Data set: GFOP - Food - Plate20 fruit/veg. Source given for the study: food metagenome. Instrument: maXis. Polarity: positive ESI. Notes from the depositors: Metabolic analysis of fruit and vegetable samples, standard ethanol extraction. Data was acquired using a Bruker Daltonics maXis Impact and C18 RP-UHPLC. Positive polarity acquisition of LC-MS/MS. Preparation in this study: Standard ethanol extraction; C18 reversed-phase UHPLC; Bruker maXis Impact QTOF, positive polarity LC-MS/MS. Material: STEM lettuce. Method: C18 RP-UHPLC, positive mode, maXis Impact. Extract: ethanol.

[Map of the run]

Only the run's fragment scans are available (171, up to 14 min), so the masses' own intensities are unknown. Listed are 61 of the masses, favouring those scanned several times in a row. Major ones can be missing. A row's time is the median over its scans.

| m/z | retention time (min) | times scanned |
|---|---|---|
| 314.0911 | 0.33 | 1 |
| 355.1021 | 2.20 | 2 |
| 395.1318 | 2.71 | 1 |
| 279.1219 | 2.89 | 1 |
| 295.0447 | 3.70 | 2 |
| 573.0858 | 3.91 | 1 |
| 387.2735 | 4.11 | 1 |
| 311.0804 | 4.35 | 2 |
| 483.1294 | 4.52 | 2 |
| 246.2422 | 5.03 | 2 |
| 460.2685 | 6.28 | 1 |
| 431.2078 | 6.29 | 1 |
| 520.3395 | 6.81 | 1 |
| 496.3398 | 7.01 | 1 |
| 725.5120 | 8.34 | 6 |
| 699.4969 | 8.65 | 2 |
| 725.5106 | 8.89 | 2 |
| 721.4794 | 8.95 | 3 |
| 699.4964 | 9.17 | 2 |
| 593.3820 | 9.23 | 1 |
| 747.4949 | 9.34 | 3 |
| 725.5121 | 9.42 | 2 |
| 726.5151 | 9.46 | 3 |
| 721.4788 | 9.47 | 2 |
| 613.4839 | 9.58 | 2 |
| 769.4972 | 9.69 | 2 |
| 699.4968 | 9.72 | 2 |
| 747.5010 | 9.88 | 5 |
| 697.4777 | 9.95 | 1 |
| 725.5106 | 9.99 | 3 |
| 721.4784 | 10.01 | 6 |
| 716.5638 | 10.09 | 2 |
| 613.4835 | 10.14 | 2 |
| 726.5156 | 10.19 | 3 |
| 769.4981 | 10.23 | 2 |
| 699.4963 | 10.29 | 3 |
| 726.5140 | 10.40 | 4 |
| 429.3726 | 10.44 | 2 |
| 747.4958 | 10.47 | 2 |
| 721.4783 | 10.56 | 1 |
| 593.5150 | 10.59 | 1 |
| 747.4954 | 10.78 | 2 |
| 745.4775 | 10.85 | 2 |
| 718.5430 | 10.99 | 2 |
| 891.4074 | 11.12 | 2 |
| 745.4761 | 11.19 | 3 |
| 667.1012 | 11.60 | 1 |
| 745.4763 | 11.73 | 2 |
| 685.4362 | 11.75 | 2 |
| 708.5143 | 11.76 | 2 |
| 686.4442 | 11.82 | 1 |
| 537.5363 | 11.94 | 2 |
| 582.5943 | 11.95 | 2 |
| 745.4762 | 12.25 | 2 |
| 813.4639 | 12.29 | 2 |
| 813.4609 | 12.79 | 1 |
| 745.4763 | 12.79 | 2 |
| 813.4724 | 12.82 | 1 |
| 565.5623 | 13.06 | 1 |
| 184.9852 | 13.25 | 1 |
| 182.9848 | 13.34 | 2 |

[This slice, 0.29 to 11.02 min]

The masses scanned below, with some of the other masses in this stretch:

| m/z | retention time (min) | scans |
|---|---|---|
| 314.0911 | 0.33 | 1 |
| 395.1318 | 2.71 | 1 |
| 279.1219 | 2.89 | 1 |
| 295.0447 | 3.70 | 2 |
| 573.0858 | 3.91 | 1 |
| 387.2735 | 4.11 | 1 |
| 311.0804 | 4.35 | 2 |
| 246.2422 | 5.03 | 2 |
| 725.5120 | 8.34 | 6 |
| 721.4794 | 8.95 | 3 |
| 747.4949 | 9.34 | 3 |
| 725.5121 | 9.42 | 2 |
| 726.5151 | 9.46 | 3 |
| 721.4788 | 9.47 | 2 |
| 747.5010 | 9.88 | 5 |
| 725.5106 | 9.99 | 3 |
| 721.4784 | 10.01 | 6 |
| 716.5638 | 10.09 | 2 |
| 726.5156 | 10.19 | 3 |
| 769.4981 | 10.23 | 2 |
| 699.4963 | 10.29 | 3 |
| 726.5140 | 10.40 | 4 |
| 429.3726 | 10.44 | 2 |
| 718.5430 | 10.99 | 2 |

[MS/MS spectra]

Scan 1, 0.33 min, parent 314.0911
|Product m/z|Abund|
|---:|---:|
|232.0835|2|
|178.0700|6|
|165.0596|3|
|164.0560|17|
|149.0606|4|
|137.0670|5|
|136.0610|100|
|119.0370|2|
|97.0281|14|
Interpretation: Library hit: 5'-Deoxy-5'-(methylsulfinyl)adenosine; C11H15N5O4S; [M+H]+; CS(=O)CC1OC(n2cnc3c(N)ncnc32)C(O)C1O.
Fragment ions: 97.0281 C5H5O2+; 164.0560 C6H6N5O+

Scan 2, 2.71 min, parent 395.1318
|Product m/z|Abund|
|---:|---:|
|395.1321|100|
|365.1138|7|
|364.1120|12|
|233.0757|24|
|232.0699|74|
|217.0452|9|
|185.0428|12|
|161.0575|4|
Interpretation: Putatively Syringin (C17H24O9, [M+Na]+): COc1cc(C=CCO)cc(OC)c1OC1OC(CO)C(O)C(O)C1O Isomers are not excluded.
Fragment ions: 185.0428 C6H10NaO5+; 232.0699 C11H13NaO4+•; 364.1120 C16H21NaO8+•; 395.1321 C17H24NaO9+ (precursor)

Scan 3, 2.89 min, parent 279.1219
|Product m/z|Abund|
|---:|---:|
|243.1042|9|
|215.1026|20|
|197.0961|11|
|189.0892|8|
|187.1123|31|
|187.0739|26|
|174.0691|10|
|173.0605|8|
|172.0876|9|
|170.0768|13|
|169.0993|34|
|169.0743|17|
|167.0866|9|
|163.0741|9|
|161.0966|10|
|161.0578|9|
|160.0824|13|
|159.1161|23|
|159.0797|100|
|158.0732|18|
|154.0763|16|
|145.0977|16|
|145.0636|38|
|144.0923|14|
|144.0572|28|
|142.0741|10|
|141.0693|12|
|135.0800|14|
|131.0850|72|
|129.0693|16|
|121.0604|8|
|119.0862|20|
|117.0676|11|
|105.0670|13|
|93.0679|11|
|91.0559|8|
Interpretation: C15H18O5, [M+H]+: 11-B,13-Dihydro-lactucin or an isomer (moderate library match). CC1=C2C(=O)C=C(CO)C2C2OC(=O)C(C)C2C(O)C1.
Fragment ions: 119.0862 C9H11+; 129.0693 C10H9+; 131.0850 C10H11+; 141.0693 C11H9+; 144.0572 C10H8O+•; 144.0923 C11H12+•; 145.0636 C10H9O+; 158.0732 C11H10O+•; 159.0797 C11H11O+; 159.1161 C12H15+; 161.0966 C11H13O+; 173.0605 C11H9O2+; 187.0739 C12H11O2+ (C3H8O3 lost); 187.1123 C13H15O+ (C2H4O4 lost); 197.0961 C14H13O+

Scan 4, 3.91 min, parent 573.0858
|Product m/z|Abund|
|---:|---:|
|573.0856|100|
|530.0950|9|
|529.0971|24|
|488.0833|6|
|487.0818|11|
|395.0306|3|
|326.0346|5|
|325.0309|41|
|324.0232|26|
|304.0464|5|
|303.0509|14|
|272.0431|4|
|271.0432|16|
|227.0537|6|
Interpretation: C24H22O15, [M+Na]+: Quercetin 3-O-malonylglucoside or an isomer (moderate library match). O=C(O)CC(=O)OCC1OC(Oc2c(-c3ccc(O)c(O)c3)oc3cc(O)cc(O)c3c2=O)C(O)C(O)C1O.
Fragment ions: 303.0509 C15H11O7+; 324.0232 C15H9NaO7+•; 325.0309 C15H10NaO7+; 487.0818 C21H20NaO12+ (C3H2O3 lost); 529.0971 C23H22NaO13+ (CO2 lost); 573.0856 C24H22NaO15+ (precursor)

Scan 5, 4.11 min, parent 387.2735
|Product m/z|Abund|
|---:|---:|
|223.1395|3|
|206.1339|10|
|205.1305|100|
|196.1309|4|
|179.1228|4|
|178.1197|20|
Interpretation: Composition C20H36N4NaO2+; not identified further.
Fragment ions: 178.1197 C9H17NNaO+; 205.1305 C10H18N2NaO+

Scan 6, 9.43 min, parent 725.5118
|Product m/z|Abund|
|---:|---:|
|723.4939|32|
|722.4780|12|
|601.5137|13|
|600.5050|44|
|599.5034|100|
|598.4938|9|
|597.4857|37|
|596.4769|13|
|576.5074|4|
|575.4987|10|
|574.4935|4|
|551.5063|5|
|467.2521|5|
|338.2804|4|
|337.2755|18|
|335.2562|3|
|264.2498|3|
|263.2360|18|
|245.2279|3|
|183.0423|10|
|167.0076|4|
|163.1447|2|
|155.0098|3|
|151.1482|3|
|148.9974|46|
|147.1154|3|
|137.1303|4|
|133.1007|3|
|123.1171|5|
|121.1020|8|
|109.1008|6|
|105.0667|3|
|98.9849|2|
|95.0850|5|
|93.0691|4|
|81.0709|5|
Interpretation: Tentatively CCCCCC=CCC=CCCCCCCCC(=O)OCC(COP(=O)(O)OCC)OC(=O)CCCCCCCC=CCC=CCCCCC or a related isomer (C41H73O8P, [M+H]+).
Fragment ions: 81.0709 C6H9+; 95.0850 C7H11+; 109.1008 C8H13+; 121.1020 C9H13+; 123.1171 C9H15+; 183.0423 C5H12O5P+; 263.2360 C18H31O+; 337.2755 C21H37O3+; 467.2521 C25H40O6P+; 551.5063 C35H67O4+; 599.5034 C39H67O4+

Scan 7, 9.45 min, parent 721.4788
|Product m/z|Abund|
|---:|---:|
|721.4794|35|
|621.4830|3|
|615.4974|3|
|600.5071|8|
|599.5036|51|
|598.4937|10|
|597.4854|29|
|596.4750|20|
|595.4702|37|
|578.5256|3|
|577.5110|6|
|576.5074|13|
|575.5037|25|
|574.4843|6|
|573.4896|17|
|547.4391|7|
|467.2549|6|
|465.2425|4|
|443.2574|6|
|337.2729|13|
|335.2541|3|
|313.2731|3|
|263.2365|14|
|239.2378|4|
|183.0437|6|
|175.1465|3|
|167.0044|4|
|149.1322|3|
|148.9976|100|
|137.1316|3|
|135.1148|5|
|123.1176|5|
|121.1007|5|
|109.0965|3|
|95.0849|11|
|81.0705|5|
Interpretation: CCC=CCC=CCC=CCCCCCCCC(=O)OC(COC(=O)CCCCCCCCCCCCCCC)COP(=O)(O)OCC or a close isomer (C39H71O8P, [M+Na]+). Class: Glycerophospholipids.
Possible structures for C39H71O8P [M+Na]+ (probability): CCC=CCC=CCC=CCCCCCCCC(=O)OC(COC(=O)CCCCCCCCCCCCCCC)COP(=O)(O)OCC: 44%; CCCC=CCC=CCCCCCCCC(=O)OC(COC(=O)CCCCCCCC=CCCCCCCCC)COP(=O)(O)OCC: 4%; CCC=CCC=CCC=CCCCCCCCCCC(=O)OC(COC(=O)CCCCCCCCCCCCC)COP(=O)(O)OCC: 3%; other: 49%
Fragment ions: 81.0705 C6H9+; 95.0849 C7H11+; 121.1007 C9H13+; 123.1176 C9H15+; 148.9976 C2H7NaO4P+; 183.0437 C12H7O2+; 263.2365 C18H31O+; 443.2574 C23H40O6P+; 573.4896 C37H65O4+; 597.4854 C37H66NaO4+; 599.5036 C37H68NaO4+; 721.4794 C39H71NaO8P+ (precursor)

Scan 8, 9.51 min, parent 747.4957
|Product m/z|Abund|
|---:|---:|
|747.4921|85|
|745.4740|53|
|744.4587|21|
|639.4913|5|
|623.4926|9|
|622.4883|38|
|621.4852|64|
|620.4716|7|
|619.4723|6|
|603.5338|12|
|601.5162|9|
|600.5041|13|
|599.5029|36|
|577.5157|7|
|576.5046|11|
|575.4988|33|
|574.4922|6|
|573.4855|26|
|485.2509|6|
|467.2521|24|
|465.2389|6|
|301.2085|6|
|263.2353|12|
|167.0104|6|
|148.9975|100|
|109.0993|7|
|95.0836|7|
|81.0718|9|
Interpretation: Appears at about the same time as scan 6, and together they fit one molecule, C41H73O8P, as [M+H]+ there and [M+Na]+ here. So this ion is probably C41H73NaO8P+.
Fragment ions: 148.9975 C2H7NaO4P+; 747.4921 C41H73NaO8P+ (precursor)

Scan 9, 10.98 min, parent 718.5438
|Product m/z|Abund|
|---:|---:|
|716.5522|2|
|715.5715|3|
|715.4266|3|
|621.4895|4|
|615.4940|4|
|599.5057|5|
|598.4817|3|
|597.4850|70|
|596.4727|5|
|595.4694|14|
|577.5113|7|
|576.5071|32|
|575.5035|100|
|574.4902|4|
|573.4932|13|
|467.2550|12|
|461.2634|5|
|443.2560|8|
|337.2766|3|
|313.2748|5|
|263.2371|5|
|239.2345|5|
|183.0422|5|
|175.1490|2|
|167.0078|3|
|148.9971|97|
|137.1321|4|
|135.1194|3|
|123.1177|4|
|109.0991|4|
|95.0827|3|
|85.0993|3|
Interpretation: 1-palmitoyl-2-linoleoyl-glycero-3-phosphoethanol, CCCCCC=CCC=CCCCCCCCC(=O)OC(COC(=O)CCCCCCCCCCCCCCC)COP(=O)(O)OCC or a close isomer (C39H73O8P, [M+NH4]+).
Possible structures for C39H73O8P [M+NH4]+ (probability): 1-palmitoyl-2-linoleoyl-glycero-3-phosphoethanol, CCCCCC=CCC=CCCCCCCCC(=O)OC(COC(=O)CCCCCCCCCCCCCCC)COP(=O)(O)OCC: 35%; CCCCCC=CCC=CCCCCCCCC(=O)OCC(COP(=O)(O)OCC)OC(=O)CCCCCCCCCCCCCCC: 8%; other: 57%
Fragment ions: 123.1177 C9H15+; 183.0422 C5H12O5P+; 263.2371 C18H31O+; 313.2748 C19H37O3+; 461.2634 C23H42O7P+; 595.4694 C32H68O7P+; 597.4850 C32H70O7P+

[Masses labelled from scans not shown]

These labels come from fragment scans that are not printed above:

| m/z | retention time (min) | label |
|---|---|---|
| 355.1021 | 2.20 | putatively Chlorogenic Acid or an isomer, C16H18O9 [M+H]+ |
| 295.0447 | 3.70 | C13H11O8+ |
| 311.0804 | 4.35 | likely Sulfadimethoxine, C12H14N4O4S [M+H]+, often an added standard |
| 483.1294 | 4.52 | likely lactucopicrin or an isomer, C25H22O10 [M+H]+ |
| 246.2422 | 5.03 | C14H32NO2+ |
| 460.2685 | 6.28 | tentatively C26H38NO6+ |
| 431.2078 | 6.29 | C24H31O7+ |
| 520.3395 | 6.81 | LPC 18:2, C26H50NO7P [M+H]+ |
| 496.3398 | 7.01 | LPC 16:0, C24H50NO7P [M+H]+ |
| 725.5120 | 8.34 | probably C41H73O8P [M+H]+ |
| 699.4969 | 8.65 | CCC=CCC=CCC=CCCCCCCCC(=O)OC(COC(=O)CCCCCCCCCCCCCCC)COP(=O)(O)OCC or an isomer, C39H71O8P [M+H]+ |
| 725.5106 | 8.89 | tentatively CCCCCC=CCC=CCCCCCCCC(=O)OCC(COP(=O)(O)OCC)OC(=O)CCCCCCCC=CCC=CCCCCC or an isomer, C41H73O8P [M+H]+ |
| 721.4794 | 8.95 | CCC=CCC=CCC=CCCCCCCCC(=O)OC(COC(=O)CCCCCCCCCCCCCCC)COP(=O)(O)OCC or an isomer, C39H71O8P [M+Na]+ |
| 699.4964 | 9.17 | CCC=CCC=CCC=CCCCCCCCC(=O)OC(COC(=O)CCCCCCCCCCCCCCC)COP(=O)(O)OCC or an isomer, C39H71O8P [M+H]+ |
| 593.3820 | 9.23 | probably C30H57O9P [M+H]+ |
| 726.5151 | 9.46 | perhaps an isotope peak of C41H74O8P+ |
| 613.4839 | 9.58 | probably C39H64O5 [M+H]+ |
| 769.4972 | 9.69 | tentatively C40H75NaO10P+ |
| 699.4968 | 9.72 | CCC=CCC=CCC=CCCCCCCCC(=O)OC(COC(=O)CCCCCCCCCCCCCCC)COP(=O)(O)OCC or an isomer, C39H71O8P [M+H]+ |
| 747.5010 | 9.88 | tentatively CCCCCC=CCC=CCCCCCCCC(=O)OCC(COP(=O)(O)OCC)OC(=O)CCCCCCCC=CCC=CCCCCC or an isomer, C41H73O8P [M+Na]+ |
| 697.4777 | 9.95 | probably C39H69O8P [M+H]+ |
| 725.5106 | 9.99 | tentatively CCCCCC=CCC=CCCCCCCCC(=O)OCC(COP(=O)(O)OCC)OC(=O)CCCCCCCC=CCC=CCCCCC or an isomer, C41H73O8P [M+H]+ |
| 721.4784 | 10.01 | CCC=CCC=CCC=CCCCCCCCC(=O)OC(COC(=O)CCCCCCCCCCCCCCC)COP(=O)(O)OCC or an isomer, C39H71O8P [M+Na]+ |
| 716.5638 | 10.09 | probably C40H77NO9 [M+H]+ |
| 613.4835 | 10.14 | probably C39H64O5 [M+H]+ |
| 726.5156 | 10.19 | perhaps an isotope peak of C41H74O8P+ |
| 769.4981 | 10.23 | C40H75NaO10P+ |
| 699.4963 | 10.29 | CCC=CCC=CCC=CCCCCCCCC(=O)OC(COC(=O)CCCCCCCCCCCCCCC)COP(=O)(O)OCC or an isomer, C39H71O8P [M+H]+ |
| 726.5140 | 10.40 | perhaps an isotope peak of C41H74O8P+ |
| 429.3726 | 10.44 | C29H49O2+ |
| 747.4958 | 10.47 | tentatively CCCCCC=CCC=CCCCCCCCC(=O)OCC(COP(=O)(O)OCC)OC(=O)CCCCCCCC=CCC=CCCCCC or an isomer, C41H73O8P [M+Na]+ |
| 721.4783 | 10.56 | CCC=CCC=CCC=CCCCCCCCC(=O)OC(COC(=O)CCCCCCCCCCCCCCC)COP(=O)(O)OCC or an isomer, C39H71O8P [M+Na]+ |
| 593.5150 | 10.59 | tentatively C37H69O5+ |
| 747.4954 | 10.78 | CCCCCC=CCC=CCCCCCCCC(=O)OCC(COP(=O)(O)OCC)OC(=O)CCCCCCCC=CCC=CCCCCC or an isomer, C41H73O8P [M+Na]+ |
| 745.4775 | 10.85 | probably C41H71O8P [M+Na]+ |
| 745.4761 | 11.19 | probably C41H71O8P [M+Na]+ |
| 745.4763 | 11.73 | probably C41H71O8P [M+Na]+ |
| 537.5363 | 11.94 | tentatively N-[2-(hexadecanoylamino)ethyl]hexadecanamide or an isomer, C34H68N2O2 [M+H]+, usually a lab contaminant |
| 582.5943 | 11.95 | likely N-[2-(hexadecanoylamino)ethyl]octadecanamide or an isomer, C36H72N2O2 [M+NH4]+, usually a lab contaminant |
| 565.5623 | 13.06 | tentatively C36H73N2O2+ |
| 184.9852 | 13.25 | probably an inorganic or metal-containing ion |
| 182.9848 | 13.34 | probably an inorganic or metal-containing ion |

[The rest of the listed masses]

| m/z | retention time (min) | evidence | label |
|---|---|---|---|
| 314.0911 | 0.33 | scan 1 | putatively 5'-Deoxy-5'-(methylsulfinyl)adenosine, C11H15N5O4S [M+H]+ |
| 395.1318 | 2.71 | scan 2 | putatively Syringin or an isomer, C17H24O9 [M+Na]+ |
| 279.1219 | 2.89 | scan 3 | tentatively 11-B,13-Dihydro-lactucin or an isomer, C15H18O5 [M+H]+ |
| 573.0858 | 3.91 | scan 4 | tentatively Quercetin 3-O-malonylglucoside or an isomer, C24H22O15 [M+Na]+ |
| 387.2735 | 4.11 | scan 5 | C20H36N4NaO2+ |
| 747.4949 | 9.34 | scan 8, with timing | probably [M+Na]+ of the molecule that gives 725.5121 (C41H73O8P) |
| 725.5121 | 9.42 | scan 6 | tentatively CCCCCC=CCC=CCCCCCCCC(=O)OCC(COP(=O)(O)OCC)OC(=O)CCCCCCCC=CCC=CCCCCC or an isomer, C41H73O8P [M+H]+ |
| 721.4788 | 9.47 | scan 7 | CCC=CCC=CCC=CCCCCCCCC(=O)OC(COC(=O)CCCCCCCCCCCCCCC)COP(=O)(O)OCC or an isomer, C39H71O8P [M+Na]+ |
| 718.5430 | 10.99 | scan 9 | 1-palmitoyl-2-linoleoyl-glycero-3-phosphoethanol or an isomer, C39H73O8P [M+NH4]+ |
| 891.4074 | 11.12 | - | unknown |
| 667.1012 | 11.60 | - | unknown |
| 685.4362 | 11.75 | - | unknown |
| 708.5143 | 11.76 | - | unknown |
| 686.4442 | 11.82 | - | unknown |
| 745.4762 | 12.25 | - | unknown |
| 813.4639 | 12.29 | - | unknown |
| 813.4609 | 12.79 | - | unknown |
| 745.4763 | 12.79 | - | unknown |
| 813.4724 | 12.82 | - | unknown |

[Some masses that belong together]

- At 9.42 min, 2 masses probably come from one molecule, tentatively CCCCCC=CCC=CCCCCCCCC(=O)OCC(COP(=O)(O)OCC)OC(=O)CCCCCCCC=CCC=CCCCCC or an isomer (C41H73O8P): 725.5121 [M+H]+ and 747.4949 [M+Na]+.